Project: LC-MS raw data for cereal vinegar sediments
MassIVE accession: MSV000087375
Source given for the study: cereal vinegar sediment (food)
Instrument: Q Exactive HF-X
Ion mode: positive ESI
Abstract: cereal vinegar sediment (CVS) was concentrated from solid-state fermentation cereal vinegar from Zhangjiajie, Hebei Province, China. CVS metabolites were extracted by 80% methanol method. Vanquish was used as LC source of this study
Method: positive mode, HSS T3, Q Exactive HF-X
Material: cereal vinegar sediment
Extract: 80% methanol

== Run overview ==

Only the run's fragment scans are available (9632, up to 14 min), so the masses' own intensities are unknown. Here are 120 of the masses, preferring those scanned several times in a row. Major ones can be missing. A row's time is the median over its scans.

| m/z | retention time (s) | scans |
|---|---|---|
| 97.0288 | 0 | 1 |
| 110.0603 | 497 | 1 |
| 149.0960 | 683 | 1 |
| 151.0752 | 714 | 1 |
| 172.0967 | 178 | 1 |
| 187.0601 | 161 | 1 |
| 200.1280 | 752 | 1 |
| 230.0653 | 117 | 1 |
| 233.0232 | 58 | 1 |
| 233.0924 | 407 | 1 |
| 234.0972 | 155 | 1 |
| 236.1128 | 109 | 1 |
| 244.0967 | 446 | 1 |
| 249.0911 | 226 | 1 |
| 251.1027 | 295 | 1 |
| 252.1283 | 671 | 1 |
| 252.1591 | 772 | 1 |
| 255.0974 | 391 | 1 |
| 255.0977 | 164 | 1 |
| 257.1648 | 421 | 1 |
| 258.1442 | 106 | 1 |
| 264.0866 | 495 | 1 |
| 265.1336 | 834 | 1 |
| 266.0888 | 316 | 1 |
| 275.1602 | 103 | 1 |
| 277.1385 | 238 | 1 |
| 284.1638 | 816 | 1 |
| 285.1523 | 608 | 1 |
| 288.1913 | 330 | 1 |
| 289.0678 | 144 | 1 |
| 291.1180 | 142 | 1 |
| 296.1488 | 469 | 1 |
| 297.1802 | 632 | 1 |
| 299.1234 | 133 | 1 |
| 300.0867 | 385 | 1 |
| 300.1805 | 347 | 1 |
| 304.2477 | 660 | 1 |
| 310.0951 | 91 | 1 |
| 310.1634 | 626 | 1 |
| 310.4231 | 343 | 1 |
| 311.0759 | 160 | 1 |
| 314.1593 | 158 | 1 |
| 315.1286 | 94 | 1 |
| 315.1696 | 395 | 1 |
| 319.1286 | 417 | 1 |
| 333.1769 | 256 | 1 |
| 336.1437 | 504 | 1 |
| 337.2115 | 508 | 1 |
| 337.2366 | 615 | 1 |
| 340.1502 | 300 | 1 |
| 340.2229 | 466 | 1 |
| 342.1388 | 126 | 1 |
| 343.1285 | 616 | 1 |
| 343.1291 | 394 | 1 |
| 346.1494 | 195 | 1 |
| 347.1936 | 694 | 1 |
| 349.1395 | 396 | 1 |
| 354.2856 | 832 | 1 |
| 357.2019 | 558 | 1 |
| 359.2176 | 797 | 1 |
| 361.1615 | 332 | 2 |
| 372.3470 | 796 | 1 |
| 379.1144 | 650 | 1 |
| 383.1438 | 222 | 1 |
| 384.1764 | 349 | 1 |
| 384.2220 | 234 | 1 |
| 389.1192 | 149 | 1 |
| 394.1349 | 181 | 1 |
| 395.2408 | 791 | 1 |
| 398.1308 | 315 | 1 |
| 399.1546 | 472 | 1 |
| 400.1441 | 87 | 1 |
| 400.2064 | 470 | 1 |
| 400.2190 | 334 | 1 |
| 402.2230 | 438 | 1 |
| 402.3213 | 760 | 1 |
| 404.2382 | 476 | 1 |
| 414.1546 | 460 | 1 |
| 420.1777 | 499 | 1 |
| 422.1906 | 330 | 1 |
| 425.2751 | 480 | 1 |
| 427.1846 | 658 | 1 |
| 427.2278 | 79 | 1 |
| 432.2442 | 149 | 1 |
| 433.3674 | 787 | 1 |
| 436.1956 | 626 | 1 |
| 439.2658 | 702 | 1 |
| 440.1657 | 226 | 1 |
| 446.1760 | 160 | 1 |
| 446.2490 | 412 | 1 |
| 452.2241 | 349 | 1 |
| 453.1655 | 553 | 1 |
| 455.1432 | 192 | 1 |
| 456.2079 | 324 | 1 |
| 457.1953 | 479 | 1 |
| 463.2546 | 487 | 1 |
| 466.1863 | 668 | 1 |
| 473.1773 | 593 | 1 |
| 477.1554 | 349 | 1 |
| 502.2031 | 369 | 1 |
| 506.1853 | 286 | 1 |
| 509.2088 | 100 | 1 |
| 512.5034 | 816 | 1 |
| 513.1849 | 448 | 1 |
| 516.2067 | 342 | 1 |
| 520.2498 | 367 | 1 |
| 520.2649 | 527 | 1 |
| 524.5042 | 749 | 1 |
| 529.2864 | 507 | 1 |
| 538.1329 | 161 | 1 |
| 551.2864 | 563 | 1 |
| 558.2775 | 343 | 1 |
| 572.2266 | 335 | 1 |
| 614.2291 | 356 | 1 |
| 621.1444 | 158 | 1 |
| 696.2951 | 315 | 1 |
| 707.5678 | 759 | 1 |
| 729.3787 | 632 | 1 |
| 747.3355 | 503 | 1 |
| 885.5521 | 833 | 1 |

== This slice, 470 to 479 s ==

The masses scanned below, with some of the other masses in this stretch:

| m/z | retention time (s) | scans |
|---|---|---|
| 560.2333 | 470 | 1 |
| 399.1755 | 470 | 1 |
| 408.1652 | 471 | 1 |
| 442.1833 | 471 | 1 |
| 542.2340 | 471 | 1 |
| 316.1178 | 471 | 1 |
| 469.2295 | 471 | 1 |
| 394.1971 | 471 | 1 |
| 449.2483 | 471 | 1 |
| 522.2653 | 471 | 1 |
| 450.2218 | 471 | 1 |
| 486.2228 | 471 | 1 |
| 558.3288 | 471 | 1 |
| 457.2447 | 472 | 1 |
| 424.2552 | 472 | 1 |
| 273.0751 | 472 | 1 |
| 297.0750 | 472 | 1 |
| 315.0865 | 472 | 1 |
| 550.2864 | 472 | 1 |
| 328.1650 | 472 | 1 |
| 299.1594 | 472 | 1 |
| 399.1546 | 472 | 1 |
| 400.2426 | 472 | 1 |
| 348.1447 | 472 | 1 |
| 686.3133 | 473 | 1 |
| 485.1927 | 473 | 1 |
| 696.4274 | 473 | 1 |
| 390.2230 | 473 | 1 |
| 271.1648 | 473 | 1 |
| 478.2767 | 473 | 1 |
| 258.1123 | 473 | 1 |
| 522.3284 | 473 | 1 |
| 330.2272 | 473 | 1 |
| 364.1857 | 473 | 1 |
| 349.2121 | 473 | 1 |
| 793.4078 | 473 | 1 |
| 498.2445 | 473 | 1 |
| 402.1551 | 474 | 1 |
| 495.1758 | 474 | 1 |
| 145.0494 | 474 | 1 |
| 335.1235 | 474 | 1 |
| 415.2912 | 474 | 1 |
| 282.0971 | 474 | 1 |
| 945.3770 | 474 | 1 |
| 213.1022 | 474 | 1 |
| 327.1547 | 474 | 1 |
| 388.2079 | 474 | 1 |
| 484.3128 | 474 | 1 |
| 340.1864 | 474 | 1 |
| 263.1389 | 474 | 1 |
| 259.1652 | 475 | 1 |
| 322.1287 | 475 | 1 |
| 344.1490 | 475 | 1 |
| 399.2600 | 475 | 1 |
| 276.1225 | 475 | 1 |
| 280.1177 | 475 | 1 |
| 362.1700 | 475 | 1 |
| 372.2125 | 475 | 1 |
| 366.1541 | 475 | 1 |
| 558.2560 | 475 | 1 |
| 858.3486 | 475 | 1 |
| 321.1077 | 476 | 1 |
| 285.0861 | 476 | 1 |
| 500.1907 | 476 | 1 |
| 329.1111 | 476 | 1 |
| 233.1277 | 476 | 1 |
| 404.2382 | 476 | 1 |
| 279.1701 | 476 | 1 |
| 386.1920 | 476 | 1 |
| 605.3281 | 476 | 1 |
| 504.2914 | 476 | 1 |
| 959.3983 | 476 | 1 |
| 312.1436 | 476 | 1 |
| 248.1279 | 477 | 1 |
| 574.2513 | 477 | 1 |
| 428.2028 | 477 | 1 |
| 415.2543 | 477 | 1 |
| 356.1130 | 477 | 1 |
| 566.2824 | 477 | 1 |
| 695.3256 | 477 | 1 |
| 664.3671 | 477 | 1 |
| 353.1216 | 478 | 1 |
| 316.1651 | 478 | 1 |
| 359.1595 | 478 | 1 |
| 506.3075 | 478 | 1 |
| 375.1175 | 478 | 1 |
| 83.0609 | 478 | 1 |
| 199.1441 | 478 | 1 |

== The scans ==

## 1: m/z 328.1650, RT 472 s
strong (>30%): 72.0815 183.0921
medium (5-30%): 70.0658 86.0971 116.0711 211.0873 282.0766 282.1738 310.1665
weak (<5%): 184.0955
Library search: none. Tentative formulas, best first: C18H22N3O3+ 0.70. If right, neutral C18H21N3O3, [M+H]+. Under C18H22N3O3+: fragments: 211.0873 C13H11N2O+, 183.0921 C12H11N2+, 116.0711 C5H10NO2+, 86.0971 C5H12N+, 72.0815 C4H10N+, 70.0658 C4H8N+.

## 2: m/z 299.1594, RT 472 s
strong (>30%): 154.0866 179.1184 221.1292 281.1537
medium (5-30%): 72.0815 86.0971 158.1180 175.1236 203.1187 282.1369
Composition C14H23N2O5+; not identified further. Confidence 0.99.
Annotated peaks: 221.1292 = C12H17N2O2+ (C2H6O3 lost) | 203.1187 = C12H15N2O+ | 179.1184 = C10H15N2O+ | 175.1236 = C11H15N2+ | 158.1180 = C8H16NO2+ | 154.0866 = C8H12NO2+ | 86.0971 = C5H12N+ | 72.0815 = C4H10N+

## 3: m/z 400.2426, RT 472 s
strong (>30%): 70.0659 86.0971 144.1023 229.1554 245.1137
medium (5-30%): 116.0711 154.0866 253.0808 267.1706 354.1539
Ion C19H34N3O6+, likely [M+H]+ of C19H33N3O6; structure open. Confidence 0.99.
Annotated peaks: 267.1706 = C14H23N2O3+ | 245.1137 = C10H17N2O5+ | 229.1554 = C11H21N2O3+ | 154.0866 = C8H12NO2+ | 144.1023 = C7H14NO2+ | 116.0711 = C5H10NO2+ | 86.0971 = C5H12N+ | 70.0659 = C4H8N+

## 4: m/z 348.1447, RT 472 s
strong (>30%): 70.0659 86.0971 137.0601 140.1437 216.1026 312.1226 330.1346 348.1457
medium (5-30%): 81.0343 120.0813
Composition C18H22NO6+; not identified further. Confidence 0.99.
Annotated peaks: 348.1457 = C18H22NO6+ (precursor) | 330.1346 = C18H20NO5+ (H2O lost) | 216.1026 = C13H14NO2+ | 137.0601 = C8H9O2+ | 120.0813 = C8H10N+ | 86.0971 = C5H12N+ | 81.0343 = C5H5O+ | 70.0659 = C4H8N+

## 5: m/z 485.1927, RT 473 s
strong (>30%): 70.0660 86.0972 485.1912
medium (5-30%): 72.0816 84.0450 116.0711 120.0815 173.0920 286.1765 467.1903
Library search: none. Formula: undetermined. By mass alone: 120.0815 C8H10N+, 116.0711 C5H10NO2+, 86.0972 C5H12N+, 84.0450 C4H6NO+, 72.0816 C4H10N+, 70.0660 C4H8N+. Commonly read as 86.0972 (leucine or isoleucine immonium), 70.0660 (proline immonium), though other structures fit.

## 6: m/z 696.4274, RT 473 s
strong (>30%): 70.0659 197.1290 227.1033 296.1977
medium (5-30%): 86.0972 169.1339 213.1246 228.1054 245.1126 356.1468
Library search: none. Formula: undetermined. By mass alone: 169.1339 C9H17N2O+, 86.0972 C5H12N+, 70.0659 C4H8N+. Commonly read as 86.0972 (leucine or isoleucine immonium), 70.0659 (proline immonium), though other structures fit.

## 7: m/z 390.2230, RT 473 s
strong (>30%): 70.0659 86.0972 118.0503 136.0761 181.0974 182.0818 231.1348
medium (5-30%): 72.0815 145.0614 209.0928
Ion C17H32N3O7+, likely [M+H]+ of C17H31N3O7; structure open. Confidence 1.00.
Annotated peaks: 231.1348 = C10H19N2O4+ | 209.0928 = C10H13N2O3+ | 182.0818 = C9H12NO3+ | 181.0974 = C9H13N2O2+ | 145.0614 = C5H9N2O3+ | 136.0761 = C8H10NO+ | 118.0503 = C4H8NO3+ | 86.0972 = C5H12N+ | 72.0815 = C4H10N+ | 70.0659 = C4H8N+

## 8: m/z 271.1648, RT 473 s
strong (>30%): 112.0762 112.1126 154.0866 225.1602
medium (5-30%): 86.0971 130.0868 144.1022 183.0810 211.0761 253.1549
Ion C13H23N2O4+, likely [M+H]+ of C13H22N2O4; structure open. Confidence 0.83. Likely class: Carboxylic acids and derivatives.
Annotated peaks: 253.1549 = C13H21N2O3+ (H2O lost) | 225.1602 = C12H21N2O2+ (CH2O2 lost) | 154.0866 = C8H12NO2+ | 144.1022 = C7H14NO2+ | 130.0868 = C6H12NO2+ | 112.1126 = C7H14N+ | 112.0762 = C6H10NO+ | 86.0971 = C5H12N+

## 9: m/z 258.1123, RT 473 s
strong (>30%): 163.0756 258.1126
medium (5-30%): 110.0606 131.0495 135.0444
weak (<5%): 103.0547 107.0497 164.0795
Composition C15H16NO3+; not identified further. Confidence 0.99.
Annotated peaks: 258.1126 = C15H16NO3+ (precursor) | 163.0756 = C10H11O2+ (C5H5NO lost) | 135.0444 = C8H7O2+ | 131.0495 = C9H7O+ | 110.0606 = C6H8NO+ | 107.0497 = C7H7O+

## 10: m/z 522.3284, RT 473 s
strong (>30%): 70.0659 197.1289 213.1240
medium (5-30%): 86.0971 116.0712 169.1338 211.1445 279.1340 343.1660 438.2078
Ion C26H44N5O6+, likely [M+H]+ of C26H43N5O6; structure open. Confidence 0.99. Likely class: Polypeptides.
Annotated peaks: 213.1240 = C10H17N2O3+ | 211.1445 = C11H19N2O2+ | 197.1289 = C10H17N2O2+ | 169.1338 = C9H17N2O+ | 116.0712 = C5H10NO2+ | 86.0971 = C5H12N+ | 70.0659 = C4H8N+

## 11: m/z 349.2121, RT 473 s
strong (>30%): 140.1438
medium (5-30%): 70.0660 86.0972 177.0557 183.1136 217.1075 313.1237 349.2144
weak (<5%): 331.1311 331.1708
Ion C19H29N2O4+, likely [M+H]+ of C19H28N2O4; structure open. Confidence 0.94. Likely class: Carboxylic acids and derivatives.
Annotated peaks: 349.2144 = C19H29N2O4+ (precursor) | 183.1136 = C9H15N2O2+ | 177.0557 = C10H9O3+ | 140.1438 = C9H18N+ | 86.0972 = C5H12N+ | 70.0660 = C4H8N+

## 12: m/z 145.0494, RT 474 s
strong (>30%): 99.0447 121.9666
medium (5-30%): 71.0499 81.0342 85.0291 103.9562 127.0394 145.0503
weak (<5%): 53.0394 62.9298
Composition C6H9O4+; not identified further. Confidence 0.99.
Annotated peaks: 145.0503 = C6H9O4+ (precursor) | 127.0394 = C6H7O3+ (H2O lost) | 99.0447 = C5H7O2+ (CH2O2 lost) | 85.0291 = C4H5O2+ (C2H4O2 lost) | 81.0342 = C5H5O+ (CH2O2 + H2O lost) | 71.0499 = C4H7O+ (C2H2O3 lost)

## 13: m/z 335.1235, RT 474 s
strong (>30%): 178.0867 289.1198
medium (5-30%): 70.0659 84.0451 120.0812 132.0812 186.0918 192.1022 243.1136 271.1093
Ion C16H19N2O6+, likely [M+H]+ of C16H18N2O6; structure open. Confidence 0.86.
Annotated peaks: 289.1198 = C15H17N2O4+ (CH2O2 lost) | 271.1093 = C15H15N2O3+ (CH2O2 + H2O lost) | 243.1136 = C14H15N2O2+ (C2H4O4 lost) | 192.1022 = C11H14NO2+ | 186.0918 = C12H12NO+ | 178.0867 = C10H12NO2+ | 132.0812 = C9H10N+ | 120.0812 = C8H10N+ | 84.0451 = C4H6NO+ | 70.0659 = C4H8N+

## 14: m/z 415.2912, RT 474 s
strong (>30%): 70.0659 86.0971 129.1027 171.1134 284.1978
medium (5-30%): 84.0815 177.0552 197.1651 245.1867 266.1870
Ion C20H39N4O5+, likely [M+H]+ of C20H38N4O5; structure open. Confidence 1.00.
Annotated peaks: 284.1978 = C14H26N3O3+ | 266.1870 = C14H24N3O2+ | 245.1867 = C12H25N2O3+ | 197.1651 = C11H21N2O+ | 177.0552 = C10H9O3+ | 171.1134 = C8H15N2O2+ | 129.1027 = C6H13N2O+ | 86.0971 = C5H12N+ | 84.0815 = C5H10N+ | 70.0659 = C4H8N+

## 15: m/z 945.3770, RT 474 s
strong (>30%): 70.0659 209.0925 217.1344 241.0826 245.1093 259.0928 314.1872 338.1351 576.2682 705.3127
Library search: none. Formula: undetermined. By mass alone: 70.0659 C4H8N+. Commonly read as 70.0659 (proline immonium), though other structures fit.

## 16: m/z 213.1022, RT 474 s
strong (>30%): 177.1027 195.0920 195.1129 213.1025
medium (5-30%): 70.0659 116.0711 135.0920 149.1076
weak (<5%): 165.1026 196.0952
Ion C13H13N2O+, likely [M+H]+ of C13H12N2O; structure open. Confidence 0.90.
Ranked candidates for C13H12N2O [M+H]+: Cordysinin C, CC(O)c1nccc2c1[nH]c1ccccc12 0.11 | other 0.89
Annotated peaks: 213.1025 = C13H13N2O+ (precursor) | 195.0920 = C13H11N2+ (H2O lost) | 70.0659 = C4H8N+

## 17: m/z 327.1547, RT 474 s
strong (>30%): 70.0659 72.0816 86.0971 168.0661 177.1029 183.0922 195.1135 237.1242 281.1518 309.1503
Ion C15H23N2O6+, likely [M+H]+ of C15H22N2O6; structure open. Confidence 0.71.
Annotated peaks: 281.1518 = C14H21N2O4+ (CH2O2 lost) | 237.1242 = C12H17N2O3+ (C3H6O3 lost) | 195.1135 = C10H15N2O2+ | 183.0922 = C12H11N2+ | 177.1029 = C10H13N2O+ | 168.0661 = C8H10NO3+ | 86.0971 = C5H12N+ | 72.0816 = C4H10N+ | 70.0659 = C4H8N+

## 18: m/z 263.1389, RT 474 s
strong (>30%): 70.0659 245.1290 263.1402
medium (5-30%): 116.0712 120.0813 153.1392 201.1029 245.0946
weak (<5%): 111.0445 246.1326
Composition C14H19N2O3+; not identified further. Confidence 1.00. Likely class: Carboxylic acids and derivatives.
Annotated peaks: 263.1402 = C14H19N2O3+ (precursor) | 245.1290 = C14H17N2O2+ (H2O lost) | 201.1029 = C12H13N2O+ (C2H6O2 lost) | 120.0813 = C8H10N+ | 116.0712 = C5H10NO2+ | 70.0659 = C4H8N+

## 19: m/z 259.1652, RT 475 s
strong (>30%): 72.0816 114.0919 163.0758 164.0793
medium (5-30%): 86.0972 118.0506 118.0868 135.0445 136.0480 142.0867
Ion C12H23N2O4+, likely [M+H]+ of C12H22N2O4; structure open. Confidence 0.99. Likely class: Carboxylic acids and derivatives.
Annotated peaks: 163.0758 = C10H11O2+ | 142.0867 = C7H12NO2+ | 135.0445 = C8H7O2+ | 118.0868 = C5H12NO2+ | 118.0506 = C4H8NO3+ | 114.0919 = C6H12NO+ | 86.0972 = C5H12N+ | 72.0816 = C4H10N+

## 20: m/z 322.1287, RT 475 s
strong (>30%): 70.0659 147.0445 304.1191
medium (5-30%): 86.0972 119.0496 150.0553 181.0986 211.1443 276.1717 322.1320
Ion C16H20NO6+, likely [M+H]+ of C16H19NO6; structure open. Confidence 0.84.
Annotated peaks: 322.1320 = C16H20NO6+ (precursor) | 304.1191 = C16H18NO5+ (H2O lost) | 150.0553 = C8H8NO2+ | 147.0445 = C9H7O2+ | 119.0496 = C8H7O+ | 86.0972 = C5H12N+ | 70.0659 = C4H8N+

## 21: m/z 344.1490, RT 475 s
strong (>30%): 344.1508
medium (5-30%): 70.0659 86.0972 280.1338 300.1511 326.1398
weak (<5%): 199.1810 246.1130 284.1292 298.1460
Composition C19H22NO5+; not identified further. Confidence 0.99.
Ranked candidates for C19H21NO5 [M+H]+: Citridone B, CC(O)C1(C)OC(O)C2(C)c3c(ncc(-c4ccccc4)c3O)OC12 0.08 | CC1=CC2(C)C(O)=C(C)C(=O)N2C2=CC(=O)C=C3C(O)C(C)C1C32O 0.05 | other 0.87
Annotated peaks: 344.1508 = C19H22NO5+ (precursor) | 326.1398 = C19H20NO4+ (H2O lost) | 298.1460 = C18H20NO3+ (CH2O2 lost) | 284.1292 = C17H18NO3+ (C2H4O2 lost) | 280.1338 = C18H18NO2+ (CH2O2 + H2O lost) | 246.1130 = C14H16NO3+ (C5H6O2 lost) | 86.0972 = C5H12N+ | 70.0659 = C4H8N+

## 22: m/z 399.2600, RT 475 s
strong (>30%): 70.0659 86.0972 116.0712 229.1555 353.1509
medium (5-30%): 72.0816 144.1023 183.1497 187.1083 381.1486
Ion C19H35N4O5+, likely [M+H]+ of C19H34N4O5; structure open. Confidence 0.92. Likely class: Polypeptides.
Ranked candidates for C19H34N4O5 [M+H]+: CCC(C)C(NC(=O)CN)C(=O)NC(C(=O)N1CCCC1C(=O)O)C(C)CC (in silico) 0.07 | CCC(C)C(NC(=O)CN)C(=O)NC(CC(C)C)C(=O)N1CCCC1C(=O)O (in silico) 0.06 | other 0.87
Annotated peaks: 229.1555 = C11H21N2O3+ | 187.1083 = C8H15N2O3+ | 183.1497 = C10H19N2O+ | 144.1023 = C7H14NO2+ | 116.0712 = C5H10NO2+ | 86.0972 = C5H12N+ | 72.0816 = C4H10N+ | 70.0659 = C4H8N+

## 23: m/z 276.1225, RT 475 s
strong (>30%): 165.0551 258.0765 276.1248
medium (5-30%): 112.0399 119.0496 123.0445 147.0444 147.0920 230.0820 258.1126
Composition C15H18NO4+; not identified further. Confidence 1.00.
Ranked candidates for C15H17NO4 [M+H]+: 2-(hex-5-ynoylamino)-3-(4-hydroxyphenyl)propanoic acid, C#CCCCC(=O)NC(Cc1ccc(O)cc1)C(=O)O 0.16 | other 0.84
Annotated peaks: 276.1248 = C15H18NO4+ (precursor) | 230.0820 = C13H12NO3+ (C2H6O lost) | 165.0551 = C9H9O3+ | 147.0444 = C9H7O2+ | 123.0445 = C7H7O2+ | 119.0496 = C8H7O+ | 112.0399 = C5H6NO2+

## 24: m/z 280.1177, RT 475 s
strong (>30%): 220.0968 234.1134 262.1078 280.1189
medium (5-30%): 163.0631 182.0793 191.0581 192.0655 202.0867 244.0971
Composition C14H18NO5+; not identified further. Confidence 0.99.
Annotated peaks: 280.1189 = C14H18NO5+ (precursor) | 262.1078 = C14H16NO4+ (H2O lost) | 244.0971 = C14H14NO3+ (2 H2O lost) | 234.1134 = C13H16NO3+ (CH2O2 lost) | 202.0867 = C12H12NO2+ (C2H6O3 lost) | 192.0655 = C10H10NO3+ (C4H8O2 lost) | 191.0581 = C10H9NO3+• | 163.0631 = C9H9NO2+•

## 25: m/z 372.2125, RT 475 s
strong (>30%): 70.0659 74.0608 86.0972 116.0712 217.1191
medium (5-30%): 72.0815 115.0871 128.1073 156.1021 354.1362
Ion C17H30N3O6+, likely [M+H]+ of C17H29N3O6; structure open. Confidence 0.99. Likely class: Carboxylic acids and derivatives.
Annotated peaks: 217.1191 = C9H17N2O4+ | 156.1021 = C8H14NO2+ | 128.1073 = C7H14NO+ | 116.0712 = C5H10NO2+ | 115.0871 = C5H11N2O+ | 86.0972 = C5H12N+ | 74.0608 = C3H8NO+ | 72.0815 = C4H10N+ | 70.0659 = C4H8N+

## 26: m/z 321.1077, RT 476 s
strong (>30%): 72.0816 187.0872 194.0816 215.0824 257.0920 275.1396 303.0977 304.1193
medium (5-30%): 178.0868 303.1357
Composition C15H17N2O6+; not identified further. Confidence 0.95.
Annotated peaks: 215.0824 = C12H11N2O2+ | 194.0816 = C10H12NO3+ | 187.0872 = C11H11N2O+ | 178.0868 = C10H12NO2+ | 72.0816 = C4H10N+

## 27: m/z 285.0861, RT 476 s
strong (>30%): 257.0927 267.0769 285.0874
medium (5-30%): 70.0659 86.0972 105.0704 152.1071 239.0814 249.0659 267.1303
Best ion formula, uncertain: C15H13N2O4+. Confidence 0.84.
Annotated peaks: 285.0874 = C15H13N2O4+ (precursor) | 267.0769 = C15H11N2O3+ (H2O lost) | 257.0927 = C14H13N2O3+ (CO lost) | 105.0704 = C8H9+

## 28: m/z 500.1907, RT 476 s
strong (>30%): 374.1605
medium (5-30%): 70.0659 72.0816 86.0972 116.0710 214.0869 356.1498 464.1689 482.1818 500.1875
Best ion formula, uncertain: C26H30NO9+. Confidence 0.56.
Annotated peaks: 482.1818 = C26H28NO8+ (H2O lost) | 374.1605 = C20H24NO6+ | 356.1498 = C20H22NO5+ | 214.0869 = C13H12NO2+ | 116.0710 = C5H10NO2+ | 86.0972 = C5H12N+ | 72.0816 = C4H10N+ | 70.0659 = C4H8N+

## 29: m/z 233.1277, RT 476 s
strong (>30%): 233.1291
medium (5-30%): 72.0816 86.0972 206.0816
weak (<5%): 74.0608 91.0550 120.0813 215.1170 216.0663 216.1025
Best ion formula, uncertain: C13H17N2O2+. Confidence 0.83.
Annotated peaks: 233.1291 = C13H17N2O2+ (precursor) | 216.1025 = C13H14NO2+ (NH3 lost) | 120.0813 = C8H10N+ | 91.0550 = C7H7+ | 86.0972 = C5H12N+ | 74.0608 = C3H8NO+ | 72.0816 = C4H10N+

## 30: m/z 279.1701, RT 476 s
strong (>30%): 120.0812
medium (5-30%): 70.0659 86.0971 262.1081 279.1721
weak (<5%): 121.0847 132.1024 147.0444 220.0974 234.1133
Composition C15H23N2O3+; not identified further. Confidence 1.00. Likely class: Carboxylic acids and derivatives.
Annotated peaks: 279.1721 = C15H23N2O3+ (precursor) | 120.0812 = C8H10N+ | 86.0971 = C5H12N+ | 70.0659 = C4H8N+

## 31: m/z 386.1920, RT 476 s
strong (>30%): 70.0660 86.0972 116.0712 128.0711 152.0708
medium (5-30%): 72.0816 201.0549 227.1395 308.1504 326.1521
Best ion formula, uncertain: C17H28N3O7+. Confidence 0.86.
Annotated peaks: 308.1504 = C16H22NO5+ (CH6N2O2 lost) | 227.1395 = C11H19N2O3+ | 201.0549 = C12H9O3+ | 152.0708 = C8H10NO2+ | 128.0711 = C6H10NO2+ | 116.0712 = C5H10NO2+ | 86.0972 = C5H12N+ | 72.0816 = C4H10N+ | 70.0660 = C4H8N+

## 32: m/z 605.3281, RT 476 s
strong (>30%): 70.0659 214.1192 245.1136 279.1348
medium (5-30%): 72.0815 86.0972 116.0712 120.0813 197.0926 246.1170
Ion C29H45N6O8+, likely [M+H]+ of C29H44N6O8; structure open. Confidence 0.98. Likely class: Polypeptides.
Annotated peaks: 279.1348 = C14H19N2O4+ | 245.1136 = C10H17N2O5+ | 214.1192 = C9H16N3O3+ | 197.0926 = C9H13N2O3+ | 120.0813 = C8H10N+ | 116.0712 = C5H10NO2+ | 86.0972 = C5H12N+ | 72.0815 = C4H10N+ | 70.0659 = C4H8N+

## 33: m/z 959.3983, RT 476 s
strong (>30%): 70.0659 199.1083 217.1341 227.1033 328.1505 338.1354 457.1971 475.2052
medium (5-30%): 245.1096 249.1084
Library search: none. Formula: undetermined. By mass alone: 70.0659 C4H8N+. Commonly read as 70.0659 (proline immonium), though other structures fit.

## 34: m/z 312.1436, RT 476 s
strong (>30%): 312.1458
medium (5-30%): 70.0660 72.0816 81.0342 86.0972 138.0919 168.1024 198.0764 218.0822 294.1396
Ion C15H22NO6+, likely [M+H]+ of C15H21NO6; structure open. Confidence 0.78.
Annotated peaks: 312.1458 = C15H22NO6+ (precursor) | 218.0822 = C12H12NO3+ | 198.0764 = C9H12NO4+ | 168.1024 = C9H14NO2+ | 138.0919 = C8H12NO+ | 86.0972 = C5H12N+ | 81.0342 = C5H5O+ | 72.0816 = C4H10N+ | 70.0660 = C4H8N+

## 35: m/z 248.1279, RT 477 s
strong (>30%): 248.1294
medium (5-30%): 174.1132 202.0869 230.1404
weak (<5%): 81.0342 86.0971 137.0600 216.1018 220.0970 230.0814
Best ion formula, uncertain: C14H18NO3+. Confidence 0.84.
Annotated peaks: 248.1294 = C14H18NO3+ (precursor) | 220.0970 = C12H14NO3+ (C2H4 lost) | 202.0869 = C12H12NO2+ (C2H6O lost) | 137.0600 = C8H9O2+ | 86.0971 = C5H12N+ | 81.0342 = C5H5O+

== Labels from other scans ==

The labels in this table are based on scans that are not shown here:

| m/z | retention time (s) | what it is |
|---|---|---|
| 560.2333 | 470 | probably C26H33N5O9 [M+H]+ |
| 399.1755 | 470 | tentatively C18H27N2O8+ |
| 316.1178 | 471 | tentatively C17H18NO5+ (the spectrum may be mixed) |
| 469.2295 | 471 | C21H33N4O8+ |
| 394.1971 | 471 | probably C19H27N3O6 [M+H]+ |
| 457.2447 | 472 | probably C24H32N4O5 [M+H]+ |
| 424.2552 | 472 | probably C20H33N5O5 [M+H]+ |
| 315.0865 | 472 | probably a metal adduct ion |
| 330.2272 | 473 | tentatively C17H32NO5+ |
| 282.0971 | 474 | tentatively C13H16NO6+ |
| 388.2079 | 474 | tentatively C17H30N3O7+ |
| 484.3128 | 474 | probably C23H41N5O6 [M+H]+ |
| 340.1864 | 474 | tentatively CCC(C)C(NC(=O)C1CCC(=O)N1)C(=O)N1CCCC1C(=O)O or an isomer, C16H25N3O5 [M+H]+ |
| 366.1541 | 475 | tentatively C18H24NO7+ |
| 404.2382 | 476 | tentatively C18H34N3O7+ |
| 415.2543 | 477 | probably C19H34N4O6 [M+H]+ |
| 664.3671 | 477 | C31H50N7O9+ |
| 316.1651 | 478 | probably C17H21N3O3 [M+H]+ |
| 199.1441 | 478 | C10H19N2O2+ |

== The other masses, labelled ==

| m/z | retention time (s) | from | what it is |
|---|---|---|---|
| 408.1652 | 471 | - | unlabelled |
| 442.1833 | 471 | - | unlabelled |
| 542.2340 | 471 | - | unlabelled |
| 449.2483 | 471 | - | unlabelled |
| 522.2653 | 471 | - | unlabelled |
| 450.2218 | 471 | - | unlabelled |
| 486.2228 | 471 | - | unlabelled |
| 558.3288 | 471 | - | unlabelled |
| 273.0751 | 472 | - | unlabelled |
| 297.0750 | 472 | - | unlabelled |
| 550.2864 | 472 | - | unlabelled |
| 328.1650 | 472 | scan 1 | unlabelled |
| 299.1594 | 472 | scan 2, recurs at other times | C14H23N2O5+ (perhaps background, or a peak's tail) |
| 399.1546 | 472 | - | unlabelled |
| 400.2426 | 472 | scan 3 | probably C19H33N3O6 [M+H]+ |
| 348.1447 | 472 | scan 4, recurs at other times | C18H22NO6+ (perhaps background, or a peak's tail) |
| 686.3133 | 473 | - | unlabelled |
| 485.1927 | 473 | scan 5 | unlabelled |
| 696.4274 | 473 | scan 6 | unlabelled |
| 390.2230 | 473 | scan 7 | probably C17H31N3O7 [M+H]+ |
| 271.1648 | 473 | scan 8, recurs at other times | probably C13H22N2O4 [M+H]+ (perhaps background, or a peak's tail) |
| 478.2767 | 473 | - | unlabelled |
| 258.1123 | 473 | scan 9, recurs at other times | C15H16NO3+ (perhaps background, or a peak's tail) |
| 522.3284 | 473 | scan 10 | probably C26H43N5O6 [M+H]+ |
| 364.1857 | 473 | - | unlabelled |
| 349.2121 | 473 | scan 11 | probably C19H28N2O4 [M+H]+ |
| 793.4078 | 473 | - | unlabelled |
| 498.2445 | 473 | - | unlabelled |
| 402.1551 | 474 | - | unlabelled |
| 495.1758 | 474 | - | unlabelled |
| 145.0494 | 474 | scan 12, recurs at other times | C6H9O4+ (perhaps background, or a peak's tail) |
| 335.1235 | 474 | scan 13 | probably C16H18N2O6 [M+H]+ |
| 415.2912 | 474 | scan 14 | probably C20H38N4O5 [M+H]+ |
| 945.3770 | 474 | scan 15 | unlabelled |
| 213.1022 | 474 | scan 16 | probably C13H12N2O [M+H]+ |
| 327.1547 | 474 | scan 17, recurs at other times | probably C15H22N2O6 [M+H]+ (perhaps background, or a peak's tail) |
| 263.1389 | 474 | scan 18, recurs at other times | C14H19N2O3+ (perhaps background, or a peak's tail) |
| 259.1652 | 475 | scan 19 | probably C12H22N2O4 [M+H]+ |
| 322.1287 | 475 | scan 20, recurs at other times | probably C16H19NO6 [M+H]+ (perhaps background, or a peak's tail) |
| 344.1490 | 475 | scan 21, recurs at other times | C19H22NO5+ (perhaps background, or a peak's tail) |
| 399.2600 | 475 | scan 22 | probably C19H34N4O5 [M+H]+ |
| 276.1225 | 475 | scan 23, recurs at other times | C15H18NO4+ (perhaps background, or a peak's tail) |
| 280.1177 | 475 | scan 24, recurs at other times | C14H18NO5+ (perhaps background, or a peak's tail) |
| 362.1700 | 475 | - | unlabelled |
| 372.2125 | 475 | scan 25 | probably C17H29N3O6 [M+H]+ |
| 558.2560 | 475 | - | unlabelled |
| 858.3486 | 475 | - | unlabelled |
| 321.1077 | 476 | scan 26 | C15H17N2O6+ |
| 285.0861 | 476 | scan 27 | tentatively C15H13N2O4+ |
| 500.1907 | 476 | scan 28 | tentatively C26H30NO9+ |
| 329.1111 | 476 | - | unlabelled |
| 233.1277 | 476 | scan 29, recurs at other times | tentatively C13H17N2O2+ (perhaps background, or a peak's tail) |
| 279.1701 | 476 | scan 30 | C15H23N2O3+ |
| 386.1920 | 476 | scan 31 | tentatively C17H28N3O7+ |
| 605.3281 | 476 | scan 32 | probably C29H44N6O8 [M+H]+ |
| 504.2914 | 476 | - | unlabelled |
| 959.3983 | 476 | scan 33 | unlabelled |
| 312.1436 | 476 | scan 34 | probably C15H21NO6 [M+H]+ |
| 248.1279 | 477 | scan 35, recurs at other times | tentatively C14H18NO3+ (perhaps background, or a peak's tail) |
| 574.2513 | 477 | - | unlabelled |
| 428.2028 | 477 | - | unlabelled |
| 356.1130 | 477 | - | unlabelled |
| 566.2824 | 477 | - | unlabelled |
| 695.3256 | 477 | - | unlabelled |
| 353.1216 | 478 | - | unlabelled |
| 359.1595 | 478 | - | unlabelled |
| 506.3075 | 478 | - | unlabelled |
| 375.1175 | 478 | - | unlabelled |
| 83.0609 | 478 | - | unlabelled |